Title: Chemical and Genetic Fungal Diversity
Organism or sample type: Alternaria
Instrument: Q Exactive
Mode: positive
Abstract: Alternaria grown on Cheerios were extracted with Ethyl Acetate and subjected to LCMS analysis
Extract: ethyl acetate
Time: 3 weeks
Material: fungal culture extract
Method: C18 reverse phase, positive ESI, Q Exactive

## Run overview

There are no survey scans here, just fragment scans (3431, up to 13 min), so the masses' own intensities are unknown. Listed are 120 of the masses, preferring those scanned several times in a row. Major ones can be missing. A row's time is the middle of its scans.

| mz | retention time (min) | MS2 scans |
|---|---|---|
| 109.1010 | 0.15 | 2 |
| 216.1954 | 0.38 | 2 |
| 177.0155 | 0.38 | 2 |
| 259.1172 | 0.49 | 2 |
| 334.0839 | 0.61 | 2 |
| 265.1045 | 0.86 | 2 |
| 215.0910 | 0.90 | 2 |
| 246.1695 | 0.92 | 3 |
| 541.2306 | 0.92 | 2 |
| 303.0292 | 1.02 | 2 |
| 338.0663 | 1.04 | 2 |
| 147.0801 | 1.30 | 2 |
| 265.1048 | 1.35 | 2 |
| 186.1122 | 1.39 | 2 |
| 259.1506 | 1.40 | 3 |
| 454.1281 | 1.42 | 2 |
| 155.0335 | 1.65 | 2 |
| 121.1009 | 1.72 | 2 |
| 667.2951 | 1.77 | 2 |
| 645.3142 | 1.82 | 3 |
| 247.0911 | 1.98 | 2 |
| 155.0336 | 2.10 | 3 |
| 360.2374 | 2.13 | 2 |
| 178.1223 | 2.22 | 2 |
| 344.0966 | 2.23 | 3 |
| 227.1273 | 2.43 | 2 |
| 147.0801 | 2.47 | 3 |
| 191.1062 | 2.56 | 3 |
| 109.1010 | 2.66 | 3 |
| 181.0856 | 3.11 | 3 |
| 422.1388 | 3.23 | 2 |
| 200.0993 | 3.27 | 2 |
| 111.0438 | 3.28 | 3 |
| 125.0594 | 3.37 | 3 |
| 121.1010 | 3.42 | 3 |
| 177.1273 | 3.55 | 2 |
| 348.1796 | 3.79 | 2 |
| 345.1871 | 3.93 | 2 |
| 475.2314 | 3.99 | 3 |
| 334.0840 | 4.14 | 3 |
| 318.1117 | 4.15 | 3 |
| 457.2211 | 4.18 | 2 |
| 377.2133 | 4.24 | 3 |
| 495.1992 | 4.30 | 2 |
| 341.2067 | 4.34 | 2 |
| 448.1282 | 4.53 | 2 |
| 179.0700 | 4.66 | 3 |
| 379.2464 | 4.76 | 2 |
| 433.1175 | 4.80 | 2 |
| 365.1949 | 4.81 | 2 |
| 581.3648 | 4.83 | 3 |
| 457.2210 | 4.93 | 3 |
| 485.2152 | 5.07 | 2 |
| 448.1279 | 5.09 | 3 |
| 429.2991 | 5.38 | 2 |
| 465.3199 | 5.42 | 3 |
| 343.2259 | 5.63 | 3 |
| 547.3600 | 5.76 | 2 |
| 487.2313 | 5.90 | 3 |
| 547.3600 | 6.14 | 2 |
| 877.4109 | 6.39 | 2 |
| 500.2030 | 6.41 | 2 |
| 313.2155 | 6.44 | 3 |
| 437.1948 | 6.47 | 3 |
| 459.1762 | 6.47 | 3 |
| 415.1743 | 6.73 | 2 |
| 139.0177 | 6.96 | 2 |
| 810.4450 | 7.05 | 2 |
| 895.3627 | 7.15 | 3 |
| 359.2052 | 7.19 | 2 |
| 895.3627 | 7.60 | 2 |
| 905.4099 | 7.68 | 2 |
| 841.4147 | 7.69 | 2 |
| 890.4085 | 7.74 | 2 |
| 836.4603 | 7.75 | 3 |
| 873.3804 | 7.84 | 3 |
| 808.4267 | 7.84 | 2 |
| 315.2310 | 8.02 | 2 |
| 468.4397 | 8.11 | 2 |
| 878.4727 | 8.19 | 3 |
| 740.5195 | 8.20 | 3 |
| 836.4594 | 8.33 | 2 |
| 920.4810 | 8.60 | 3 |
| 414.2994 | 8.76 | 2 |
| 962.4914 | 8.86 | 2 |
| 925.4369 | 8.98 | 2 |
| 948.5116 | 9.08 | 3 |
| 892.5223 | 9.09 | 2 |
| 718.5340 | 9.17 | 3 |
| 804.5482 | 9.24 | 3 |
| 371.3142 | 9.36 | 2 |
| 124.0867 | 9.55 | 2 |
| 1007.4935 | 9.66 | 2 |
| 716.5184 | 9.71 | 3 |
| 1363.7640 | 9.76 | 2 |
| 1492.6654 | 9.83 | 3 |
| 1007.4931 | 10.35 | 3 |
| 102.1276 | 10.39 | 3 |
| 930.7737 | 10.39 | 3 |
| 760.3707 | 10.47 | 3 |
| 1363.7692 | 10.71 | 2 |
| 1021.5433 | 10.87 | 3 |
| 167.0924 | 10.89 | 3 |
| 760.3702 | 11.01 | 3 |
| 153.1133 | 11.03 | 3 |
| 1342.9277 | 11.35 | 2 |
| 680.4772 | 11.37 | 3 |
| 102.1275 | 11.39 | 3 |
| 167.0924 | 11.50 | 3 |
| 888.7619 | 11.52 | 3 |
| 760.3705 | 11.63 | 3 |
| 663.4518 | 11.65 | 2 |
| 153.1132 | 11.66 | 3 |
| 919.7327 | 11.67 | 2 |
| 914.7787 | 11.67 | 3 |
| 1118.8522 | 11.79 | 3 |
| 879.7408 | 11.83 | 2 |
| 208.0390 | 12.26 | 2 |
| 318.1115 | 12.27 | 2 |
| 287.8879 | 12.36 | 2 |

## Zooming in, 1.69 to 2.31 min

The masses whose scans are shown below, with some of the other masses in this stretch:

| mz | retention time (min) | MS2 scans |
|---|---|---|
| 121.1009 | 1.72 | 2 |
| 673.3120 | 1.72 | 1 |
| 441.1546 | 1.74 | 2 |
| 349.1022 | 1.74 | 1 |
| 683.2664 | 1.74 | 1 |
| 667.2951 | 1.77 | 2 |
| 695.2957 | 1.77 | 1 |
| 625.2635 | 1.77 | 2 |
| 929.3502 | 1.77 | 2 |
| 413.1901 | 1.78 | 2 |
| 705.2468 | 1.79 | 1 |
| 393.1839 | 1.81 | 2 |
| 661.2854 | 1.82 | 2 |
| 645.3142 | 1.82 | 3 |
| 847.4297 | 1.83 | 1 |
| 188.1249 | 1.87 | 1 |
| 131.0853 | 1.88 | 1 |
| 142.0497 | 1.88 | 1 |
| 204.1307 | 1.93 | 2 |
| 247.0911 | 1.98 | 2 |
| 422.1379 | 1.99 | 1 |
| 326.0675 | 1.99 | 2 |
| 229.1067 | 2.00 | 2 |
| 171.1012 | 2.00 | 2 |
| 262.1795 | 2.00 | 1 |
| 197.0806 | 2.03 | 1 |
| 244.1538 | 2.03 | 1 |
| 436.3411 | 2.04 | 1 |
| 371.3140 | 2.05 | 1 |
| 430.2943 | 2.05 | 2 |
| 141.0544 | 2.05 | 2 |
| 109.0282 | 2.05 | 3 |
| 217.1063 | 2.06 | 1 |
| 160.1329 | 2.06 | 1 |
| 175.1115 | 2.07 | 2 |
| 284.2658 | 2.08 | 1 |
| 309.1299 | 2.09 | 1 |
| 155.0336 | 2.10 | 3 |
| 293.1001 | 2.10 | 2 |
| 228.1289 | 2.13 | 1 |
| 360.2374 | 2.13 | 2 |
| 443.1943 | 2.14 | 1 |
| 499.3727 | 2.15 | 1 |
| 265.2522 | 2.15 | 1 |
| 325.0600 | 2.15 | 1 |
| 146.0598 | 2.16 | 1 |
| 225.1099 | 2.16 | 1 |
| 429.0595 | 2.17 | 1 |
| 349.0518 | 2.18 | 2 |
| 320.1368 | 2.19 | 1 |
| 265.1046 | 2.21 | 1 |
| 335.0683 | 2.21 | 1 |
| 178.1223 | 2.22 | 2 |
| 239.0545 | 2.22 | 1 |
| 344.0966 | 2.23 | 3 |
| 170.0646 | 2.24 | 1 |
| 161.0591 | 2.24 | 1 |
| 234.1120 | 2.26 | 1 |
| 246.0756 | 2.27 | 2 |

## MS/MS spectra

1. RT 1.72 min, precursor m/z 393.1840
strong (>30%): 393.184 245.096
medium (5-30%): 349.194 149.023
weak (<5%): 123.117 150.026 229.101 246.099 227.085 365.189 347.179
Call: Candidate ion formulas, none certain: C20H29N2O4S+, score 0.36. Mass differences fit CO2 to 349.194. Small ions: 123.117 C9H15+.

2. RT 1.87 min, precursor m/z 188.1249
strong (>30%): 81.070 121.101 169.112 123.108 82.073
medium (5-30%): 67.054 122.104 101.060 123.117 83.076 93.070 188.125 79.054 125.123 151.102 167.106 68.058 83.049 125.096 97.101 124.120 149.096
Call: Unknown.

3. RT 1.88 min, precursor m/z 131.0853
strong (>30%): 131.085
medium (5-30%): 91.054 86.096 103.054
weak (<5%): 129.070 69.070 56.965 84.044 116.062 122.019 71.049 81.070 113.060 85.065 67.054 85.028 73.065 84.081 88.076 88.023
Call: Mass differences fit C2H4 to 103.054. Small ions: 129.070 C10H9+, 103.054 C8H7+, 91.054 C7H7+. Often a marker: 91.054 (benzyl or tropylium); isomers are possible.

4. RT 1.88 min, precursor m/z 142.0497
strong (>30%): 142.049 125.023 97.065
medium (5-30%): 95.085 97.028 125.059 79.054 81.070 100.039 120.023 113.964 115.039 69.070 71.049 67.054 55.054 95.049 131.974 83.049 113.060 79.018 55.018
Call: The ion is C6H8NO3+. This scan alone may not settle the call.

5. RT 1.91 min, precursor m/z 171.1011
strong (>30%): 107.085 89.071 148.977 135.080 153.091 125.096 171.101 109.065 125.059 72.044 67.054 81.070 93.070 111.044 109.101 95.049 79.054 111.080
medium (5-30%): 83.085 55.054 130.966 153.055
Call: C9H15O3+; most likely C9H14O3 as [M+H]+. No structure assigned.
Peak assignments:
55.054: C4H7+
67.054: C5H7+
79.054: C6H7+
81.070: C6H9+
83.085: C6H11+
93.070: C7H9+
95.049: C6H7O+
107.085: C8H11+
109.065: C7H9O+
109.101: C8H13+
111.044: C6H7O2+
111.080: C7H11O+
125.059: C7H9O2+
125.096: C8H13O+
135.080: C9H11O+
153.091: C9H13O2+
171.101: precursor

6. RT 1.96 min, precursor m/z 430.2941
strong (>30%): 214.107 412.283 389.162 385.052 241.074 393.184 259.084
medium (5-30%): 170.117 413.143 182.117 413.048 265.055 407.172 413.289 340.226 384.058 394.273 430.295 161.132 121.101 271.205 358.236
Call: Likely CCC(C)c1c(O)c(C(=O)C2C3C(C)CC(C)CC3C=CC2C2(C)OC2C)c(O)n1C or a close isomer (C26H39NO4, [M+H]+).

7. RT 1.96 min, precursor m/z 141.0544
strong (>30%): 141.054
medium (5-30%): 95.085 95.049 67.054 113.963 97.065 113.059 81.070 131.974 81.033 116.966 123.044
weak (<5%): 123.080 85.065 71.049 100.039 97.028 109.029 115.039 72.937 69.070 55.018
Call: Tentative composition C7H9O3+. May be an in-source fragment.
Peak assignments:
55.018: C3H3O+
67.054: C5H7+
69.070: C5H9+
71.049: C4H7O+
81.033: C5H5O+
85.065: C5H9O+
95.049: C6H7O+
97.028: C5H5O2+
97.065: C6H9O+
109.029: C6H5O2+
113.059: C6H9O2+
115.039: C5H7O3+
123.044: C7H7O2+
141.054: precursor

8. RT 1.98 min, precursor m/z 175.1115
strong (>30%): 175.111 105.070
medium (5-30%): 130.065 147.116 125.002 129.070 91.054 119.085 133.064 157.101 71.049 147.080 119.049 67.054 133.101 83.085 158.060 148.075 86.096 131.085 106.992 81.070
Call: Mass differences fit H2O to 157.101, CO to 147.116, C3H6 to 133.064, C2H6O to 129.070. Small ions: 157.101 C12H13+, 147.116 C11H15+, 133.101 C10H13+, 131.085 C10H11+, 130.065 C9H8N+, 129.070 C10H9+, 119.085 C9H11+, 105.070 C8H9+, 91.054 C7H7+, 83.085 C6H11+, 81.070 C6H9+, 71.049 C4H7O+, 67.054 C5H7+. Often a marker: 130.065 (indole methylene), 91.054 (benzyl or tropylium); isomers are possible.

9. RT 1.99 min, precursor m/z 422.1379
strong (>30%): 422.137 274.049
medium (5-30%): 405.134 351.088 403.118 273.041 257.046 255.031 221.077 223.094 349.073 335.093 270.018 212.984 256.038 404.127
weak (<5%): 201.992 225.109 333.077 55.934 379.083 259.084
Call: Probably not a sample metabolite as such: iron adduct ion, FeC17H33NO5Cl+.

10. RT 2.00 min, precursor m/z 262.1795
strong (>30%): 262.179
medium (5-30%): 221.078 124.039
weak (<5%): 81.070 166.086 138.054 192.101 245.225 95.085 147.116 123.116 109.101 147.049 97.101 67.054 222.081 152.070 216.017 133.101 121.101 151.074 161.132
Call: The ion is C16H24NO2+.
Peak assignments:
67.054: C5H7+
81.070: C6H9+
95.085: C7H11+
97.101: C7H13+
109.101: C8H13+
123.116: C9H15+
124.039: C6H6NO2+
133.101: C10H13+
138.054: C7H8NO2+
147.116: C11H15+
151.074: C9H11O2+
152.070: C8H10NO2+
161.132: C12H17+
166.086: C9H12NO2+
192.101: C11H14NO2+
262.179: precursor

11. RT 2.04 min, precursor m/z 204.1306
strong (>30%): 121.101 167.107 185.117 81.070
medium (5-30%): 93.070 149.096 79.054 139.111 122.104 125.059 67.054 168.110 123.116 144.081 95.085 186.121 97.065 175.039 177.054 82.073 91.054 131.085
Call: C10H19O4+; most likely C10H18O4 as [M+H]+. No structure assigned. The selected precursor is its M+1 isotope peak.

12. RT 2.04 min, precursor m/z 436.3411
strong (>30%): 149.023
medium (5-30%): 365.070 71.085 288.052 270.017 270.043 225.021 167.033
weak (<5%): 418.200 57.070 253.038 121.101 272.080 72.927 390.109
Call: The ion is C26H46NO4+. Class: Benzene and substituted derivatives. This scan alone may not settle the call.
Chance of each structure for C26H42O4 [M+NH4]+:
Dinonyl phthalate, CCCCCCCCCOC(=O)c1ccccc1C(=O)OCCCCCCCCC 17%
2-octadecoxycarbonylbenzoic acid, CCCCCCCCCCCCCCCCCCOC(=O)c1ccccc1C(=O)O 7%
Octyl decyl phthalate, CCCCCCCCCCOC(=O)c1ccccc1C(=O)OCCCCCCCC 7%
1-O-heptyl 2-O-undecyl benzene-1,2-dicarboxylate, CCCCCCCCCCCOC(=O)c1ccccc1C(=O)OCCCCCCC 5%
2-O-heptan-4-yl 1-O-undecyl benzene-1,2-dicarboxylate, CCCCCCCCCCCOC(=O)c1ccccc1C(=O)OC(CCC)CCC 4%
none of these 60%
Peak assignments:
57.070: C4H9+
71.085: C5H11+
149.023: C8H5O3+
167.033: C8H7O4+

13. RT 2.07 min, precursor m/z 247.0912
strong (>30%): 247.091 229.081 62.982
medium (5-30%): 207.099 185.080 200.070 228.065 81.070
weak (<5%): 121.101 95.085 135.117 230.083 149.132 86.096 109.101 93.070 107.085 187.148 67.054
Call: Mass differences fit H2O to 229.081. Small ions: 95.085 C7H11+, 86.096 C5H12N+, 81.070 C6H9+.

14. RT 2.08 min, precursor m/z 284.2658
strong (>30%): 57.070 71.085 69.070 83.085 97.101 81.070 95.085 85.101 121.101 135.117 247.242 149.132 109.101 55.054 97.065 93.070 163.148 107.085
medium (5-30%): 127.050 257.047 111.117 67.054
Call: Tentative composition C18H35O2+. The selected precursor is its M+1 isotope peak.

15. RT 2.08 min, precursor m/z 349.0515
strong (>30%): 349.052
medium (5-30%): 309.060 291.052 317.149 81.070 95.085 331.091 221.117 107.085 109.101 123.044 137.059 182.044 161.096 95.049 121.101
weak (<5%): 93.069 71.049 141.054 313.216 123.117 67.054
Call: C14H14NaO9+; most likely C14H14O9 as [M+Na]+. No structure assigned. Another ion of the same compound would help confirm this.
Peak assignments:
67.054: C5H7+
71.049: C4H7O+
81.070: C6H9+
93.069: C7H9+
95.049: C6H7O+
95.085: C7H11+
107.085: C8H11+
123.044: C7H7O2+
137.059: C8H9O2+
141.054: C7H9O3+
309.060: C14H13O8+
349.052: precursor

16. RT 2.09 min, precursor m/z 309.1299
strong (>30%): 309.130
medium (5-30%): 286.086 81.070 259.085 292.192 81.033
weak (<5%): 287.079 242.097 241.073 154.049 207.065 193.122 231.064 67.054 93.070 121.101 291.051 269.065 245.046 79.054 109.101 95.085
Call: The ion is C14H22NaO6+. This scan alone may not settle the call.

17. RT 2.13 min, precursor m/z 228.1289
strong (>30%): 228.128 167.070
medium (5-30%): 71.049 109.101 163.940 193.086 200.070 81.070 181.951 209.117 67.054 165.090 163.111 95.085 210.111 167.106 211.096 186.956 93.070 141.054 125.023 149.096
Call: No confident match or formula.

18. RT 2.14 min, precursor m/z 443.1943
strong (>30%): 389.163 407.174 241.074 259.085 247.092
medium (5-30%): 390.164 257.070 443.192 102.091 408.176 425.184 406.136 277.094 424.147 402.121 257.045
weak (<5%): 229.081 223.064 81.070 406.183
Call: Candidate ion formulas, none certain: C19H31N4O6S+, score 0.19. Mass differences fit 2 H2O to 407.174, 3 H2O to 389.163. Small ions: 102.091 C5H12NO+.

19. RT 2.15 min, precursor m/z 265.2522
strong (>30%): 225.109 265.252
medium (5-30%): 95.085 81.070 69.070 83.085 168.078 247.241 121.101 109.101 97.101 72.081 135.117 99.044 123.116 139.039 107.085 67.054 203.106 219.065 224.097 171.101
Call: The ion is C18H33O+.
Peak assignments:
67.054: C5H7+
69.070: C5H9+
81.070: C6H9+
83.085: C6H11+
95.085: C7H11+
97.101: C7H13+
107.085: C8H11+
109.101: C8H13+
123.116: C9H15+
135.117: C10H15+
247.241: C18H31+
265.252: precursor

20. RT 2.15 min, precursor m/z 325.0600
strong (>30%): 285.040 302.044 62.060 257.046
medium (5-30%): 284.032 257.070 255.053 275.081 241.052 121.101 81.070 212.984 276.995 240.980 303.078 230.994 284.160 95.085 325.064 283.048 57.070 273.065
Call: Probably not a sample metabolite as such: iron adduct ion, FeC13H19NO5+.

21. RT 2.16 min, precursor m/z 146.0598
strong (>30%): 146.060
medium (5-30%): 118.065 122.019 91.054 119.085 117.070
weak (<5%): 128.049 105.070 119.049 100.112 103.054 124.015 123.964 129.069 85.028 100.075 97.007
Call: Tentative composition C9H8NO+.
Peak assignments:
91.054: C7H7+
103.054: C8H7+
118.065: C8H8N+
119.049: C8H7O+
128.049: C9H6N+
146.060: precursor

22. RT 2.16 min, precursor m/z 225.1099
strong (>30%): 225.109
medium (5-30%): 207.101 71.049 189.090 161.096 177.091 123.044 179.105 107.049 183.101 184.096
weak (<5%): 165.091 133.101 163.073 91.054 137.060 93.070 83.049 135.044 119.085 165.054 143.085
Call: Tentative composition C10H18NaO4+. The call may need more than this one scan.

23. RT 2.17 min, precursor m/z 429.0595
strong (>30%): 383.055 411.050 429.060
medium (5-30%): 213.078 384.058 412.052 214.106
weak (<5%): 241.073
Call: Mass differences fit H2O to 411.050, CH2O2 to 383.055.

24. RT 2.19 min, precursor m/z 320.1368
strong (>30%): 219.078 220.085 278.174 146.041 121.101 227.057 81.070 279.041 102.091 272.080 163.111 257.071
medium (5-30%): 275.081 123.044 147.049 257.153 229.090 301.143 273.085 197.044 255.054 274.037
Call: Small ions: 163.111 C11H15O+, 123.044 C7H7O2+, 102.091 C5H12NO+, 81.070 C6H9+.

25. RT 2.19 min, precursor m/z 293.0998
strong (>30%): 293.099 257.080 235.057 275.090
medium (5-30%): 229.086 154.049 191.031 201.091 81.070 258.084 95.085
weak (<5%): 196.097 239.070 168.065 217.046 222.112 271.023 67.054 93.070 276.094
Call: Tentative composition C13H18NaO6+. Another ion of the same compound would help confirm this.

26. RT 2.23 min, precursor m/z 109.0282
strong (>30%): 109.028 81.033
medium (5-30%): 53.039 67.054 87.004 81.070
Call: Tentatively 5-Hydroxymethyl-2-furancarboxaldehyde, O=Cc1ccc(CO)o1 or a related isomer (C6H6O3, [M+H-H2O]+).
Chance of each structure:
5-Hydroxymethyl-2-furancarboxaldehyde, O=Cc1ccc(CO)o1 as [M+H-H2O]+ 27%
1,4-benzoquinone, O=C1C=CC(=O)C=C1 as [M+H]+ 4%
none of these 69%
Peak assignments:
53.039: C4H5+
81.033: C5H5O+
109.028: precursor

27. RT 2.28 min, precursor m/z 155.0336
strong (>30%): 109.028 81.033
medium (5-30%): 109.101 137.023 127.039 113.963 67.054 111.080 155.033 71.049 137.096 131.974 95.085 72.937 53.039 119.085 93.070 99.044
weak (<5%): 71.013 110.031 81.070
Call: C7H7O4+; most likely C7H6O4 as [M+H]+. No structure assigned.
Peak assignments:
53.039: C4H5+
67.054: C5H7+
71.013: C3H3O2+
71.049: C4H7O+
81.033: C5H5O+
99.044: C5H7O2+
109.028: C6H5O2+
127.039: C6H7O3+
137.023: C7H5O3+
155.033: precursor

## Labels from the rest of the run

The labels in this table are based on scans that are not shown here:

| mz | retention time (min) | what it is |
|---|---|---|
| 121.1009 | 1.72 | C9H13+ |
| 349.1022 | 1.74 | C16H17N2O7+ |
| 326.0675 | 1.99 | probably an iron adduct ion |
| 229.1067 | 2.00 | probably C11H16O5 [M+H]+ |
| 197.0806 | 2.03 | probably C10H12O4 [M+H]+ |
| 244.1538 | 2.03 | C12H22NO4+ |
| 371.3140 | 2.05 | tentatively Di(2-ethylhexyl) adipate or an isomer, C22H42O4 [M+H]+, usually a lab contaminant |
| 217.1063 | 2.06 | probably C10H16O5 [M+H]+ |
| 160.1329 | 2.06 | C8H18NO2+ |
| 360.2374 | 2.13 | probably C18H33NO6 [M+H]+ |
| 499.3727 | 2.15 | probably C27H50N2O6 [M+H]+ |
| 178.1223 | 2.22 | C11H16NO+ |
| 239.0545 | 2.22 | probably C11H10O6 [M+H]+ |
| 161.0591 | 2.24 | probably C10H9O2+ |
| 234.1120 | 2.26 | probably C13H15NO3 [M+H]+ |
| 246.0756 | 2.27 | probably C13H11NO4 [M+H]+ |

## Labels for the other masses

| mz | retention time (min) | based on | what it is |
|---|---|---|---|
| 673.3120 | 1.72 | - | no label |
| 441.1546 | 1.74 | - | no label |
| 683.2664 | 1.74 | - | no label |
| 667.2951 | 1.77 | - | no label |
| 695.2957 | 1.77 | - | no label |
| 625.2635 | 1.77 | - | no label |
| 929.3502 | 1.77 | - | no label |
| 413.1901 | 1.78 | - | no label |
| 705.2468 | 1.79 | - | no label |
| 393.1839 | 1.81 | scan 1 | no label |
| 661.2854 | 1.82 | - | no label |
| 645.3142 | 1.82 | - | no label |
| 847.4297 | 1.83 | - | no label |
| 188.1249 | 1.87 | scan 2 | no label |
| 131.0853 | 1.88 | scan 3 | no label |
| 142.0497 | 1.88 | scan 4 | probably C6H8NO3+ |
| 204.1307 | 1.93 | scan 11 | perhaps an isotope peak of C10H19O4+ |
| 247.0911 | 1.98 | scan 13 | no label |
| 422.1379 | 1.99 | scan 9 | probably an iron adduct ion |
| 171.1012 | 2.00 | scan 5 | probably C9H14O3 [M+H]+ |
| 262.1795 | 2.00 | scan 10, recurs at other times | C16H24NO2+ (perhaps background, or a peak's tail) |
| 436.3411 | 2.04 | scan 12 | probably C26H46NO4+ |
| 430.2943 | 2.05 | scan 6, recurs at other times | likely CCC(C)c1c(O)c(C(=O)C2C3C(C)CC(C)CC3C=CC2C2(C)OC2C)c(O)n1C or an isomer, C26H39NO4 [M+H]+ (perhaps background, or a peak's tail) |
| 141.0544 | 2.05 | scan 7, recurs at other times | tentatively C7H9O3+ (perhaps background, or a peak's tail) |
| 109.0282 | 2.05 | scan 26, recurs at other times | tentatively 5-Hydroxymethyl-2-furancarboxaldehyde or an isomer, C6H6O3 [M+H-H2O]+ (perhaps background, or a peak's tail) |
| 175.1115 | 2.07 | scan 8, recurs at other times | no label (perhaps background, or a peak's tail) |
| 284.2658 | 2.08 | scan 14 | perhaps an isotope peak of C18H35O2+ |
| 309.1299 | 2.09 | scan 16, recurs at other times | probably C14H22NaO6+ (perhaps background, or a peak's tail) |
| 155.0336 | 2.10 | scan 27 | probably C7H6O4 [M+H]+ |
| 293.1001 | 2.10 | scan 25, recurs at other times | tentatively C13H18NaO6+ (perhaps background, or a peak's tail) |
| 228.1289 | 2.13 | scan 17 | no label |
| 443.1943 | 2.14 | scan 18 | no label |
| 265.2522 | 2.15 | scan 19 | C18H33O+ |
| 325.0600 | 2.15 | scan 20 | probably an iron adduct ion |
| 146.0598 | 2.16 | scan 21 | tentatively C9H8NO+ |
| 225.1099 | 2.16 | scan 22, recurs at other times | tentatively C10H18NaO4+ (perhaps background, or a peak's tail) |
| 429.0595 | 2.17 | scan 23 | no label |
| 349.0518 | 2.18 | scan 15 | probably C14H14O9 [M+Na]+ |
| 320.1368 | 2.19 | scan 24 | no label |
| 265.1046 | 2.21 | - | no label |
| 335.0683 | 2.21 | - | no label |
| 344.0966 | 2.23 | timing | probably [M+NH4]+ of the molecule that gives 349.0518 (C14H14O9) |
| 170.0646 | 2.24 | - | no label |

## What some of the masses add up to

- At 2.18 min, 2 masses probably come from one molecule, C14H14O9: 349.0518 [M+Na]+ and 344.0966 [M+NH4]+.